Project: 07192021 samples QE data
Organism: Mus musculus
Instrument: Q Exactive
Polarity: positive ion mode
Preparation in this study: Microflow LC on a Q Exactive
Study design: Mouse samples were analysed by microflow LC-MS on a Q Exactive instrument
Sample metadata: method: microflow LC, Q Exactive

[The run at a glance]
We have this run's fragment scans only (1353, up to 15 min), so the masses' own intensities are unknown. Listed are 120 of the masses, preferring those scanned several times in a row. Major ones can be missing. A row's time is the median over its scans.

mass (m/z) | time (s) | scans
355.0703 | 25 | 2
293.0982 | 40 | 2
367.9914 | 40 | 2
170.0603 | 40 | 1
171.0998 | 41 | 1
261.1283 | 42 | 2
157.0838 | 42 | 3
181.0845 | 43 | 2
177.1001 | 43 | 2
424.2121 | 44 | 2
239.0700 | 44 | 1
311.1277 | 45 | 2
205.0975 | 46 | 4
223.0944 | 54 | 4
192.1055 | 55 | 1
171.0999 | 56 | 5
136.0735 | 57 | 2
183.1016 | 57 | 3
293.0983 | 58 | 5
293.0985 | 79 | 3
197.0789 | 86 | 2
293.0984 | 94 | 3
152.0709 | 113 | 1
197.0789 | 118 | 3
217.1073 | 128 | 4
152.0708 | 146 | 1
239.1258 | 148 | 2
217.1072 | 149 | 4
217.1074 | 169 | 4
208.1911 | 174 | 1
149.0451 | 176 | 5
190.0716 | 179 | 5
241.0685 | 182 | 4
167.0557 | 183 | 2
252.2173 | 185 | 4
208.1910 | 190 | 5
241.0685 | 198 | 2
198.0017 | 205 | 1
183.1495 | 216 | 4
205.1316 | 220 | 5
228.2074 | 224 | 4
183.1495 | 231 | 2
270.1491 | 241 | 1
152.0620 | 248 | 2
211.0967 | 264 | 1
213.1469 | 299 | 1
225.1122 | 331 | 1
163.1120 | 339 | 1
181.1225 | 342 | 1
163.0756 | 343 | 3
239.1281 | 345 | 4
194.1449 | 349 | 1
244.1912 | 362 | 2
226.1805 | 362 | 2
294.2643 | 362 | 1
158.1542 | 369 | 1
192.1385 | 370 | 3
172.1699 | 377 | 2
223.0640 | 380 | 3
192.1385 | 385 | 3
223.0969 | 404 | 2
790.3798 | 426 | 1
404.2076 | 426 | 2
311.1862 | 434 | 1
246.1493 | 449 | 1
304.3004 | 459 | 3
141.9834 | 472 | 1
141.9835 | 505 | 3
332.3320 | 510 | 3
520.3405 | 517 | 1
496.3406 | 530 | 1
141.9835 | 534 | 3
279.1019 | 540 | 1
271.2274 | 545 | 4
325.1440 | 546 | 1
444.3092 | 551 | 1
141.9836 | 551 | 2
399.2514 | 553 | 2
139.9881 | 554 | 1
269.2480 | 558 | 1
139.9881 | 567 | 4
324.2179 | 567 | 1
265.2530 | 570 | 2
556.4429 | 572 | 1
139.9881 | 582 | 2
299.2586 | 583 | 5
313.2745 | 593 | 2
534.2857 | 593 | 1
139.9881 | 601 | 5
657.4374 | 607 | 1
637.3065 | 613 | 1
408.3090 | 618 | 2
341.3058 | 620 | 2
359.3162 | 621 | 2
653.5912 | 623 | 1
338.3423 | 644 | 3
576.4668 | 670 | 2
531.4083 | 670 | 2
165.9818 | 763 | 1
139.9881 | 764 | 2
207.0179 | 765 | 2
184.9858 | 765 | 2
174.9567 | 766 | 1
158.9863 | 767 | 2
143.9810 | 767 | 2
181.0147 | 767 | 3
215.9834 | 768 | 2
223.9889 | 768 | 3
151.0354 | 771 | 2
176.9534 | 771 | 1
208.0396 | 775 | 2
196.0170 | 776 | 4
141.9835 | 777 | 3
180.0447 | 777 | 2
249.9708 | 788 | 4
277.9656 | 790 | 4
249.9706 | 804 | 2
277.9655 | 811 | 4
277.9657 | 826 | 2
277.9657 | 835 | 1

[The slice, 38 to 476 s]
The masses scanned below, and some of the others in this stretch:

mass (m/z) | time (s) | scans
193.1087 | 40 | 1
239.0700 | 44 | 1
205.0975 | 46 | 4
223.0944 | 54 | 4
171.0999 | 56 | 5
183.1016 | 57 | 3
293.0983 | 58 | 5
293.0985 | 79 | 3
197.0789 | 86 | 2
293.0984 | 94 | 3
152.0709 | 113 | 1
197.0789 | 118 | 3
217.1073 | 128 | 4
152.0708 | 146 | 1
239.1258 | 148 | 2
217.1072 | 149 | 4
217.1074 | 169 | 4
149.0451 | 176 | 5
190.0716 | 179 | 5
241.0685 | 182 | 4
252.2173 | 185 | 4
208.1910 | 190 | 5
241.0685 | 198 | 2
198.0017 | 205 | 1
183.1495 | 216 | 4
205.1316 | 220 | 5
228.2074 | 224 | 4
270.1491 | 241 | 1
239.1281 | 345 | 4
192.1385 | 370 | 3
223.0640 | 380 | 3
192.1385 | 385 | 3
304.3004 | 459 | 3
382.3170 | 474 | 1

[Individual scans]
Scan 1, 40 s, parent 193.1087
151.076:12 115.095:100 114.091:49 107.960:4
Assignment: Formula: undetermined. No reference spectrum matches.

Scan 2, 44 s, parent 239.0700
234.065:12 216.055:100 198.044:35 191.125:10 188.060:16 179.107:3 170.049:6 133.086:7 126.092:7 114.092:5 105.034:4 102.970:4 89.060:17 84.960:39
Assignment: Likely calcium adduct ion: CaC9H15N2O3+.

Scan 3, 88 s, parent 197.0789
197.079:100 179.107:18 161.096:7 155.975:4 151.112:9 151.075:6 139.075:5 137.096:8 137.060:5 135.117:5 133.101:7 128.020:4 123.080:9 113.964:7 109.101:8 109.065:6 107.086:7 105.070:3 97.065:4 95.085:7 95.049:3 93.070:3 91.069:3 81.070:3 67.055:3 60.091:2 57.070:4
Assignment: Ion C8H14NaO4+, likely [M+Na]+ of C8H14O4; structure open.

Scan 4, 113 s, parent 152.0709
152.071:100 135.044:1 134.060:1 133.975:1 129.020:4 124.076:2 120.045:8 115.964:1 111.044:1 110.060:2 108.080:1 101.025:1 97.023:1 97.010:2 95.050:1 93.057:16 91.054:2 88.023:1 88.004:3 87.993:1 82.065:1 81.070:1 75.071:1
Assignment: Ion C8H10NO2+, likely [M+H]+ of C8H9NO2; structure open.
Annotated peaks: 152.071: precursor; 135.044: C8H7O2+ (loss of NH3); 134.060: C8H8NO+ (loss of H2O); 124.076: C7H10NO+ (loss of CO); 120.045: C7H6NO+ (loss of CH4O); 111.044: C6H7O2+ (loss of C2H3N); 110.060: C6H8NO+ (loss of C2H2O); 108.080: C7H10N+ (loss of CO2); 95.050: C6H7O+ (loss of C2H3NO); 93.057: C6H7N+•; 91.054: C7H7+ (loss of CH3NO2); 82.065: C5H8N+ (loss of C3H2O2); 81.070: C6H9+ (loss of C2HNO2)
Possible structures for C8H9NO2 [M+H]+ (probability): 0.07 Methyl 3-aminobenzoate, COC(=O)c1cccc(N)c1; 0.04 Methyl 4-aminobenzoate, COC(=O)c1ccc(N)cc1; 0.89 not listed

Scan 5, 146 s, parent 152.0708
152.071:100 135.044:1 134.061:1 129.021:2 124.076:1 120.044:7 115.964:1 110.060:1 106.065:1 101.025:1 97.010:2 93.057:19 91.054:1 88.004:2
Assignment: Ion formula C8H10NO2+; adduct and structure open.
Annotated peaks: 152.071: precursor; 134.061: C8H8NO+ (loss of H2O); 124.076: C7H10NO+ (loss of CO); 120.044: C7H6NO+ (loss of CH4O); 110.060: C6H8NO+ (loss of C2H2O); 93.057: C6H7N+•; 91.054: C7H7+ (loss of CH3NO2)

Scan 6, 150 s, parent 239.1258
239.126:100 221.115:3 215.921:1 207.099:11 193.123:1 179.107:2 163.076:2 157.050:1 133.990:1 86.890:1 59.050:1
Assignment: Ion C11H20NaO4+, likely [M+Na]+ of C11H20O4; structure open.
Annotated peaks: 239.126: precursor; 221.115: C11H18NaO3+ (loss of H2O); 207.099: C10H16NaO3+ (loss of CH4O); 179.107: C11H15O2+; 59.050: C3H7O+ (loss of C8H13NaO3)

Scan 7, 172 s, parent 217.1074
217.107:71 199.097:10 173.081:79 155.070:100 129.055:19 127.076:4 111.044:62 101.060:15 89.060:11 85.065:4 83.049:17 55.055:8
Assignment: Ion formula C10H17O5+; adduct and structure open.
Annotated peaks: 217.107: precursor; 199.097: C10H15O4+ (loss of H2O); 173.081: C8H13O4+ (loss of C2H4O); 155.070: C8H11O3+ (loss of C2H6O2); 129.055: C6H9O3+ (loss of C4H8O2); 127.076: C7H11O2+ (loss of C3H6O3); 111.044: C6H7O2+ (loss of C4H10O3); 101.060: C5H9O2+ (loss of C5H8O3); 89.060: C4H9O2+ (loss of C6H8O3); 85.065: C5H9O+ (loss of C5H8O4); 83.049: C5H7O+ (loss of C5H10O4); 55.055: C4H7+ (loss of C6H10O5)

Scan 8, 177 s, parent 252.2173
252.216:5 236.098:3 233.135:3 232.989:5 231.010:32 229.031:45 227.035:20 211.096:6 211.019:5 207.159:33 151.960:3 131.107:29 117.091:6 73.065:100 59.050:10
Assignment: Ion C12H30NO4+, likely [M+NH4]+ of C12H26O4; structure open.
Annotated peaks: 252.216: precursor; 207.159: C10H23O4+ (loss of C2H7N); 131.107: C7H15O2+; 117.091: C6H13O2+; 73.065: C4H9O+; 59.050: C3H7O+
Possible structures for C12H26O4 [M+NH4]+ (probability): 0.46 2-[2-(2-ethoxypropoxy)propoxy]-1-methoxypropane, CCOC(C)COC(C)COC(C)COC; 0.08 1-ethoxy-2-[2-(2-methoxypropoxy)propoxy]propane, CCOCC(C)OCC(C)OCC(C)OC; 0.46 not listed

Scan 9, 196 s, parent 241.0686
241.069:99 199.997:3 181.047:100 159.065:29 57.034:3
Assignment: C9H14O6, seen as [M+Na]+; assigned to triacetin, CC(=O)OCC(COC(C)=O)OC(C)=O. Class: Glycerolipids.
Annotated peaks: 241.069: precursor; 181.047: C7H10NaO4+ (loss of C2H4O2); 159.065: C7H11O4+ (loss of C2H3NaO2)
Possible structures for C9H14O6 [M+Na]+ (probability): 0.90 triacetin, CC(=O)OCC(COC(C)=O)OC(C)=O; 0.10 not listed

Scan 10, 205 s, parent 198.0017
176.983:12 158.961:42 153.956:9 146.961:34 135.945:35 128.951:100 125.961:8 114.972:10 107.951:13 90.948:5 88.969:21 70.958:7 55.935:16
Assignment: Reads as inorganic or metal-containing ion.

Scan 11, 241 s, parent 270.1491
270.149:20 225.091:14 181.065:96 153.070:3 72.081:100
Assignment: Ion C17H20NO2+, likely [M+H]+ of C17H19NO2; structure open.
Annotated peaks: 270.149: precursor; 225.091: C15H13O2+ (loss of C2H7N); 181.065: C13H9O+ (loss of C4H11NO); 72.081: C4H10N+ (loss of C13H10O2)
Possible structures for C17H19NO2 [M+H]+ (probability): 0.07 CC(OC(=O)c1ccc(-c2ccccc2)cc1)N(C)C (in silico); 0.04 CN(C)CCOC(=O)c1ccc(-c2ccccc2)cc1 (in silico); 0.89 not listed

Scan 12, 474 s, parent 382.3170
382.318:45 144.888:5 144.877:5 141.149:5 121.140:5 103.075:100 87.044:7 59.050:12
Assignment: Ion formula probably C19H44NO6+.
Annotated peaks: 382.318: precursor; 103.075: C5H11O2+; 87.044: C4H7O2+; 59.050: C3H7O+
Possible structures for C19H40O6 [M+NH4]+ (probability): 0.40 CCCCCCCCOCCOCCOCCOCCOCCOC; 0.60 not listed

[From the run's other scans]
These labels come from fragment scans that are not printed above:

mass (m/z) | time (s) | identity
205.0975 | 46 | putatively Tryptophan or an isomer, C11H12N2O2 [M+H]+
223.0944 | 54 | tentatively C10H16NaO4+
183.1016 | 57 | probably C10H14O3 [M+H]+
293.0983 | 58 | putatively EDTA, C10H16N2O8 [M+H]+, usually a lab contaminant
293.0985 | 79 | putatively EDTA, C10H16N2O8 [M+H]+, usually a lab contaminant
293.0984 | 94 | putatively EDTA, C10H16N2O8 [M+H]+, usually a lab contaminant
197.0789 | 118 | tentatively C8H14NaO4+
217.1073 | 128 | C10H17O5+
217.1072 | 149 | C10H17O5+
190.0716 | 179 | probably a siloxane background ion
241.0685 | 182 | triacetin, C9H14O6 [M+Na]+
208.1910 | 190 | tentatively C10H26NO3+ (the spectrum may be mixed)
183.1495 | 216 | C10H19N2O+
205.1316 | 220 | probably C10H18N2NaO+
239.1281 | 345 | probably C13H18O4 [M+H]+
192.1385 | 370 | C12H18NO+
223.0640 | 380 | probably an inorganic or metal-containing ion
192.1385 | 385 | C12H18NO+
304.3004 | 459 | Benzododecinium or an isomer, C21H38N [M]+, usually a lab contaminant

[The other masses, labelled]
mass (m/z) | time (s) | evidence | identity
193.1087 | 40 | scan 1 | unlabelled
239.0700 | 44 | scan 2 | probably a calcium adduct ion
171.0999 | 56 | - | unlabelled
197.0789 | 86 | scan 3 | probably C8H14O4 [M+Na]+
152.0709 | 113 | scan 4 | probably C8H9NO2 [M+H]+
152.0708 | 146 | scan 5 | C8H10NO2+
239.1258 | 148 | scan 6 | probably C11H20O4 [M+Na]+
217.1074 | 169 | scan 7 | C10H17O5+
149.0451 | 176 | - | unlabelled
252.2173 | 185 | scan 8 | probably C12H26O4 [M+NH4]+
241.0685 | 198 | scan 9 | triacetin, C9H14O6 [M+Na]+
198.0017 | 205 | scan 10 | probably an inorganic or metal-containing ion
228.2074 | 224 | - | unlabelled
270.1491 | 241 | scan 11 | probably C17H19NO2 [M+H]+
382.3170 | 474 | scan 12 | tentatively C19H44NO6+